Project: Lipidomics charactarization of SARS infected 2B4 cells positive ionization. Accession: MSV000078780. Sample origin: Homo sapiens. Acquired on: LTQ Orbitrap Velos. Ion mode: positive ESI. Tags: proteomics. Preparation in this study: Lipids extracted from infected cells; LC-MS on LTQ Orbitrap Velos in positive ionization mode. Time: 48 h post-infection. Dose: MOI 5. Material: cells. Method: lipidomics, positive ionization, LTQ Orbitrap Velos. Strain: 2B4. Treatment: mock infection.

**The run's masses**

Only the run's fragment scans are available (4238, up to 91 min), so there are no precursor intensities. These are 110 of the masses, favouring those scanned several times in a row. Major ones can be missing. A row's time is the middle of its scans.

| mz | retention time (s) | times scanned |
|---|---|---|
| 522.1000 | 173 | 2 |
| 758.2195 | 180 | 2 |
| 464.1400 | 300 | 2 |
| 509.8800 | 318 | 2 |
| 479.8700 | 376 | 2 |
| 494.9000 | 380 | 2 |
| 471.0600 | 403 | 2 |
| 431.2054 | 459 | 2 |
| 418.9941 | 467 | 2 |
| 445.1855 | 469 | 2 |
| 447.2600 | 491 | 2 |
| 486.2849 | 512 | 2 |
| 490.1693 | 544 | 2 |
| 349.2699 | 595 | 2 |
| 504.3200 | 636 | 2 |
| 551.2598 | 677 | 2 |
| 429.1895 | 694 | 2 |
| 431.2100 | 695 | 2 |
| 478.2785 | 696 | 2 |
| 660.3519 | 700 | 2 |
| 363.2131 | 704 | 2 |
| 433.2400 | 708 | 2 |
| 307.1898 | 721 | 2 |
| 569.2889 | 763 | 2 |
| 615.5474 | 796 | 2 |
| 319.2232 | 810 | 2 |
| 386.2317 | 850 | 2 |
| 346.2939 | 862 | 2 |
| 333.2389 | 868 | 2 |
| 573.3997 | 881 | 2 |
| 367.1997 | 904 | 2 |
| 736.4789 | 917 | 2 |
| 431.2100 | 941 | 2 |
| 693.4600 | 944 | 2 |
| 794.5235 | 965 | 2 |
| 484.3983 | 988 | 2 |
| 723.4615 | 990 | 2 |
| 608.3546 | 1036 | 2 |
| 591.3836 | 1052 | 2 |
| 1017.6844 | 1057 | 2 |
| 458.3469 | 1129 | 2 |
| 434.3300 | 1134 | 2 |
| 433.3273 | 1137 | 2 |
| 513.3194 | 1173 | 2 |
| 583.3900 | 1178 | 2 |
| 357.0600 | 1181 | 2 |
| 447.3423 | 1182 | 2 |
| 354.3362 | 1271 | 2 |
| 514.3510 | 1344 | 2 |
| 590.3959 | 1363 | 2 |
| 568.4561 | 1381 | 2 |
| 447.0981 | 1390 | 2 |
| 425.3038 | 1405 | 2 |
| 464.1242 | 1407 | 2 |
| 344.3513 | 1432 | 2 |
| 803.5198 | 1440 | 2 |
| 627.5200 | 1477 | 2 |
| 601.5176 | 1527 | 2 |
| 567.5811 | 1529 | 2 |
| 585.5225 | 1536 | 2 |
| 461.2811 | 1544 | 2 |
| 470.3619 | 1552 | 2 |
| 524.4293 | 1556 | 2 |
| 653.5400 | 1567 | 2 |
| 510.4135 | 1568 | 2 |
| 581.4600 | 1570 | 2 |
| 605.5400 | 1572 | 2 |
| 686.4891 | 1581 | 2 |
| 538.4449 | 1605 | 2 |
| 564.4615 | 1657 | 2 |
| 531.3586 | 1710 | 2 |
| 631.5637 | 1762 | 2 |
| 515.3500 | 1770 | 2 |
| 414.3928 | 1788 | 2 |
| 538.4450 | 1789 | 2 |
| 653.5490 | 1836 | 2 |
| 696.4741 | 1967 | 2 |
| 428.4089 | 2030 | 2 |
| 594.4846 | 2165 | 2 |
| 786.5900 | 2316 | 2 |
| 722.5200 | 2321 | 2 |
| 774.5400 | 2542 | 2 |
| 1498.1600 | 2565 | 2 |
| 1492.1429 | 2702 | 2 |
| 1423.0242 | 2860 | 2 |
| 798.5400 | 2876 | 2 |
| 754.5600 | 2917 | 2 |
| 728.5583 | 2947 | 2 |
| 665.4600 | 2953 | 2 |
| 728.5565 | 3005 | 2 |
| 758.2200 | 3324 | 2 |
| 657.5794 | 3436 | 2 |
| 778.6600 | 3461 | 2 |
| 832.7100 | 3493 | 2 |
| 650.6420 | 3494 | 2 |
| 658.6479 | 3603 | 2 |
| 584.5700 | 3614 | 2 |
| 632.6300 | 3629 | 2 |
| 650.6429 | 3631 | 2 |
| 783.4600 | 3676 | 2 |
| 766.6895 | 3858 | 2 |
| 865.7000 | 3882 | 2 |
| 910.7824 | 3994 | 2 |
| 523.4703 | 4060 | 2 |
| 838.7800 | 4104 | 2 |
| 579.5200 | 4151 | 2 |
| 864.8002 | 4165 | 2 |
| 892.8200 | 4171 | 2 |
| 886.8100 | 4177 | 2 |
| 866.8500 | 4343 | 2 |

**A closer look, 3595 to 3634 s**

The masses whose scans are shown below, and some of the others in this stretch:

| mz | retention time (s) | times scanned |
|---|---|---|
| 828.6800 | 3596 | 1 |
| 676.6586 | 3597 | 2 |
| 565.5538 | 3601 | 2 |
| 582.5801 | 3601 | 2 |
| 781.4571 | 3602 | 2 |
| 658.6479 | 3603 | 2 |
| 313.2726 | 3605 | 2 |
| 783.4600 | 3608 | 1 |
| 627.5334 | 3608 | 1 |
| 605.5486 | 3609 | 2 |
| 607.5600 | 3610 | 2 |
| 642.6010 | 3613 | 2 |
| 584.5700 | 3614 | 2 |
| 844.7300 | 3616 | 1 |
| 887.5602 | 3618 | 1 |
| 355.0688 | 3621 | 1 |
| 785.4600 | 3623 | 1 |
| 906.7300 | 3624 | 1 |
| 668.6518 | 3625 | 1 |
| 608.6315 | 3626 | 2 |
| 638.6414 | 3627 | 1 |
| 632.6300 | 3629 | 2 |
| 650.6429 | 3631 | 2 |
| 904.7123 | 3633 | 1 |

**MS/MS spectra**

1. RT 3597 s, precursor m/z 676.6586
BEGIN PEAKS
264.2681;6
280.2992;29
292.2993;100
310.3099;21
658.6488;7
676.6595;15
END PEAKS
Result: Likely formula C44H85NO3 ([M+H]+, ion C44H86NO3+). (p = 0.99). Class: Sphingolipids.
Annotated peaks: 264.2681: C18H34N+; 280.2992: C19H38N+; 292.2993: C20H38N+; 310.3099: C20H40NO+; 658.6488: C44H84NO2+; 676.6595: C44H86NO3+ (precursor)

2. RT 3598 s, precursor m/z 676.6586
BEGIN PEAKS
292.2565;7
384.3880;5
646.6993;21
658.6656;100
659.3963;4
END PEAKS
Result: Best ion formula, uncertain: C44H86NO3+. Much of the strong signal is not assigned to this ion.

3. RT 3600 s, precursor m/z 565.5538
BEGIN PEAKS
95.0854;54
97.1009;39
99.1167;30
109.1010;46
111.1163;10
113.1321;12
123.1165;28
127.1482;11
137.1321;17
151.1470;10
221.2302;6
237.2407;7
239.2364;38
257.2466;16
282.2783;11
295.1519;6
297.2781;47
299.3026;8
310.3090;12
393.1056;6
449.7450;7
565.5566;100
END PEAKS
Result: Best ion formula, uncertain: C37H73O3+. This ion alone may not settle the call. (p = 0.58).
Annotated peaks: 95.0854: C7H11+; 97.1009: C7H13+; 99.1167: C7H15+; 109.1010: C8H13+; 111.1163: C8H15+; 113.1321: C8H17+; 123.1165: C9H15+; 127.1482: C9H19+; 137.1321: C10H17+; 151.1470: C11H19+; 239.2364: C16H31O+; 257.2466: C16H33O2+; 297.2781: C19H37O2+; 565.5566: C37H73O3+ (precursor)

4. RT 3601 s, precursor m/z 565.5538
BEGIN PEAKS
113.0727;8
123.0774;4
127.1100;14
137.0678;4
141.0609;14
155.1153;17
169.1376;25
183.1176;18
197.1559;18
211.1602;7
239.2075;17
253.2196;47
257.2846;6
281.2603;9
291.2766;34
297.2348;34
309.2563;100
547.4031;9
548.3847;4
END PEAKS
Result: Ion formula C37H73O3+; adduct and structure open. This ion alone may not settle the call. Much of the strong signal is not assigned to this ion.

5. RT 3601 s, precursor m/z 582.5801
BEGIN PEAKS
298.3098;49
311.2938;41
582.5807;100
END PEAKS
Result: Ion formula C37H76NO3+; adduct and structure open. (p = 0.95).
Annotated peaks: 298.3098: C19H40NO+; 311.2938: C20H39O2+; 582.5807: C37H76NO3+ (precursor)

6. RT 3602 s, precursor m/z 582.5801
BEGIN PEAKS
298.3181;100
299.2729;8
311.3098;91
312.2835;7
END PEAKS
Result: Ion formula C37H76NO3+; adduct and structure open. This scan alone may not settle the call.

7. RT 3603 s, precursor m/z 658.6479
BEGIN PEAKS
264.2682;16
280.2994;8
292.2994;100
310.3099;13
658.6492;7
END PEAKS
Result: Ion formula C44H84NO2+; adduct and structure open. (p = 1.00). Class: Sphingolipids.
Annotated peaks: 264.2682: C18H34N+; 280.2994: C19H38N+; 292.2994: C20H38N+; 310.3099: C20H40NO+; 658.6492: C44H84NO2+ (precursor)

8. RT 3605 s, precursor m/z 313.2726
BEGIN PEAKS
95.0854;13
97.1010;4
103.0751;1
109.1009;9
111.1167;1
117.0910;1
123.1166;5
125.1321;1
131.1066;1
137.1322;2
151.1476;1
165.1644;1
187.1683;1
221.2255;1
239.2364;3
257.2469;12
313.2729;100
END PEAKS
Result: Ion formula C19H37O3+; adduct and structure open. (p = 1.00). Class: Glycerolipids.
Annotated peaks: 95.0854: C7H11+; 97.1010: C7H13+; 103.0751: C5H11O2+; 109.1009: C8H13+; 111.1167: C8H15+; 117.0910: C6H13O2+; 123.1166: C9H15+; 125.1321: C9H17+; 131.1066: C7H15O2+; 137.1322: C10H17+; 151.1476: C11H19+; 165.1644: C12H21+; 187.1683: C11H23O2+; 221.2255: C16H29+; 239.2364: C16H31O+; 257.2469: C16H33O2+; 313.2729: C19H37O3+ (precursor)

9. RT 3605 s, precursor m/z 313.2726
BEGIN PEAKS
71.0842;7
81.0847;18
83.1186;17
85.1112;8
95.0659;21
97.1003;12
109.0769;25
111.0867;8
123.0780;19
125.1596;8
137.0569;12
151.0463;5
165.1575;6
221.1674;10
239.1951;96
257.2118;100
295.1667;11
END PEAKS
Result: Best ion formula, uncertain: C19H37O3+. Much of the strong signal is not assigned to this ion.

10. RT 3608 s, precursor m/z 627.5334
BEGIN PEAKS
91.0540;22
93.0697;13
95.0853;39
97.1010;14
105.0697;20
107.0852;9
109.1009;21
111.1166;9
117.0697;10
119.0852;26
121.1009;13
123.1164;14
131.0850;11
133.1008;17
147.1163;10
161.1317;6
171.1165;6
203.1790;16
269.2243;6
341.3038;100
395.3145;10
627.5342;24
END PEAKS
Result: Likely formula C41H72O5 ([M+H-H2O]+, ion C41H71O4+). (p = 0.95). Class: Glycerolipids.
Annotated peaks: 91.0540: C7H7+; 93.0697: C7H9+; 95.0853: C7H11+; 97.1010: C7H13+; 105.0697: C8H9+; 107.0852: C8H11+; 109.1009: C8H13+; 111.1166: C8H15+; 117.0697: C9H9+; 119.0852: C9H11+; 121.1009: C9H13+; 123.1164: C9H15+; 131.0850: C10H11+; 133.1008: C10H13+; 147.1163: C11H15+; 161.1317: C12H17+; 171.1165: C13H15+; 203.1790: C15H23+; 341.3038: C21H41O3+; 395.3145: C24H43O4+; 627.5342: C41H71O4+ (precursor)

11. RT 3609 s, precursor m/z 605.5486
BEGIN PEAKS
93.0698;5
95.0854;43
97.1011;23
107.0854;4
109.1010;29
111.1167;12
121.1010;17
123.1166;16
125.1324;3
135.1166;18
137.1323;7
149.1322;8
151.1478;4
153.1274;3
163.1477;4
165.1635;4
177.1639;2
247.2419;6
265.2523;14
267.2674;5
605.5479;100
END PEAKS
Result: Likely formula C39H74O5 ([M+H-H2O]+, ion C39H73O4+). (p = 0.95). Class: Glycerolipids.
Annotated peaks: 93.0698: C7H9+; 95.0854: C7H11+; 97.1011: C7H13+; 107.0854: C8H11+; 109.1010: C8H13+; 111.1167: C8H15+; 121.1010: C9H13+; 123.1166: C9H15+; 125.1324: C9H17+; 135.1166: C10H15+; 137.1323: C10H17+; 149.1322: C11H17+; 151.1478: C11H19+; 153.1274: C10H17O+; 163.1477: C12H19+; 165.1635: C12H21+; 177.1639: C13H21+; 247.2419: C18H31+; 265.2523: C18H33O+; 267.2674: C18H35O+; 605.5479: C39H73O4+ (precursor)

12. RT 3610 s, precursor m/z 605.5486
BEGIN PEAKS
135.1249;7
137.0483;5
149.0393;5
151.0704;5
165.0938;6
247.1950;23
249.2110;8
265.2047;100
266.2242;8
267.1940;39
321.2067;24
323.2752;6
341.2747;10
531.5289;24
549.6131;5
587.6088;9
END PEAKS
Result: Ion formula C39H73O4+; adduct and structure open. This scan alone may not settle the call.

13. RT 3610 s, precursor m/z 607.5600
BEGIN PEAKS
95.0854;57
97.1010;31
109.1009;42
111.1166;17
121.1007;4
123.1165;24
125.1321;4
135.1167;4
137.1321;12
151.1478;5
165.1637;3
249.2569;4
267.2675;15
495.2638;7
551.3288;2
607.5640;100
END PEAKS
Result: Low-mass fragments fit 165.1637 C12H21+, 151.1478 C11H19+, 137.1321 C10H17+, 135.1167 C10H15+, 125.1321 C9H17+, 123.1165 C9H15+, 121.1007 C9H13+, 111.1166 C8H15+, 109.1009 C8H13+, 97.1010 C7H13+, 95.0854 C7H11+.

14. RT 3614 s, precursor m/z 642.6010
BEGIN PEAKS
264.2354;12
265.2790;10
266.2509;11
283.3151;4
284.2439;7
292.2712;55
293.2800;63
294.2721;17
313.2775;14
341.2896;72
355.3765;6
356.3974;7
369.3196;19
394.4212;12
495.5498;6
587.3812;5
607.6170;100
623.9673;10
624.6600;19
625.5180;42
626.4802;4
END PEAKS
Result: Best ion formula, uncertain: C39H80NO5+.

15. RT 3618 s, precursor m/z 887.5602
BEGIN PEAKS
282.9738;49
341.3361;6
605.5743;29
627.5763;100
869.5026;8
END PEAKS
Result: Best ion formula, uncertain: C47H84O13P+. This scan alone may not settle the call.

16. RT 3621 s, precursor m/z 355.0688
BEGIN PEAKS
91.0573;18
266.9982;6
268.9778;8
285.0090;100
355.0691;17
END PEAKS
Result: Likely siloxane background ion. (p = 0.95)

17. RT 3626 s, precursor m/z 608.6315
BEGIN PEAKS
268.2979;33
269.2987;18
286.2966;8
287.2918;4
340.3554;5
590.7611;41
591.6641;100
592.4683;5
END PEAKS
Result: Best ion formula, uncertain: C40H82NO2+. Much of the strong signal is not assigned to this ion.

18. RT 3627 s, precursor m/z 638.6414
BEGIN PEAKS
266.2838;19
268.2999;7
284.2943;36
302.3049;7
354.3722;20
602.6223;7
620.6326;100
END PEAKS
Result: Likely the lipid Cer 41:0;O2 (C41H83NO3, [M+H]+). (p = 0.82).
Annotated peaks: 266.2838: C18H36N+; 268.2999: C18H38N+; 284.2943: C18H38NO+; 302.3049: C18H40NO2+; 354.3722: C23H48NO+; 602.6223: C41H80NO+; 620.6326: C41H82NO2+

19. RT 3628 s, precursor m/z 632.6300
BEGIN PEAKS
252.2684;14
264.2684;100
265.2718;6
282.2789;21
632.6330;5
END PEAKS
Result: Ion formula C42H82NO2+; adduct and structure open. (p = 1.00). Class: Sphingolipids.
Annotated peaks: 252.2684: C17H34N+; 264.2684: C18H34N+; 282.2789: C18H36NO+; 632.6330: C42H82NO2+ (precursor)

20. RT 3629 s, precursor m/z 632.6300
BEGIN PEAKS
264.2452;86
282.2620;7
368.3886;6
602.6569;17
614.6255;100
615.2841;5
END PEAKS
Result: Best ion formula, uncertain: C42H82NO2+. This scan alone may not settle the call.

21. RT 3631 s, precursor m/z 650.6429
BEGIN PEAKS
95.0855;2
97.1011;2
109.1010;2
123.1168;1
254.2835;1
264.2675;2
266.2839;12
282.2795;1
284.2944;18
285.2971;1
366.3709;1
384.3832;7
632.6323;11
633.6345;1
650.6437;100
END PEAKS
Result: Ion formula C42H84NO3+; adduct and structure open. (p = 1.00). Class: Sphingolipids.
Annotated peaks: 95.0855: C7H11+; 97.1011: C7H13+; 109.1010: C8H13+; 123.1168: C9H15+; 254.2835: C17H36N+; 264.2675: C18H34N+; 266.2839: C18H36N+; 282.2795: C18H36NO+; 284.2944: C18H38NO+; 366.3709: C24H48NO+; 384.3832: C24H50NO2+; 632.6323: C42H82NO2+; 650.6437: C42H84NO3+ (precursor)

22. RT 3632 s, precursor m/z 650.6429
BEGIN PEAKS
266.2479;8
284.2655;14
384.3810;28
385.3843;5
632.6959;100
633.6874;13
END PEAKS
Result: Best ion formula, uncertain: C42H84NO3+.

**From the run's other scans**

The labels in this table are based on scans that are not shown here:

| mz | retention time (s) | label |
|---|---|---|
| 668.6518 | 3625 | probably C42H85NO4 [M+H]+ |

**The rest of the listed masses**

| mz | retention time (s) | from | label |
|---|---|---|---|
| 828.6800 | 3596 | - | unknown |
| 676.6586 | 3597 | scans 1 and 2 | probably C44H85NO3 [M+H]+ |
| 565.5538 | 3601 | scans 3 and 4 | tentatively C37H73O3+ |
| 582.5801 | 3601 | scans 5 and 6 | C37H76NO3+ |
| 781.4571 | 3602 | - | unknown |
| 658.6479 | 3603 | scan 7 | C44H84NO2+ |
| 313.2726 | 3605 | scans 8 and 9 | C19H37O3+ |
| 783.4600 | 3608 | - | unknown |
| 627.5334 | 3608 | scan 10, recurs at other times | probably C41H72O5 [M+H-H2O]+ (perhaps background, or a peak's tail) |
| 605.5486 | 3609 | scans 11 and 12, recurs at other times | probably C39H74O5 [M+H-H2O]+ (perhaps background, or a peak's tail) |
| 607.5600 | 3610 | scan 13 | unknown |
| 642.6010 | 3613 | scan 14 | tentatively C39H80NO5+ |
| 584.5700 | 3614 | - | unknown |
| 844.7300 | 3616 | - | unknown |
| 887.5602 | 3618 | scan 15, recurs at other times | tentatively C47H84O13P+ (perhaps background, or a peak's tail) |
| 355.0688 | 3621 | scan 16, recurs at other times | probably a siloxane background ion (perhaps background, or a peak's tail) |
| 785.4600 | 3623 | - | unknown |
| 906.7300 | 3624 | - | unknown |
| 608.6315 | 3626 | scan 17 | tentatively C40H82NO2+ (the spectrum may be mixed) |
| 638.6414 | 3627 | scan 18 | likely Cer 41:0;O2, C41H83NO3 [M+H]+ |
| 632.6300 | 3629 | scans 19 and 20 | C42H82NO2+ |
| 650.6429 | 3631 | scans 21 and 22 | C42H84NO3+ |
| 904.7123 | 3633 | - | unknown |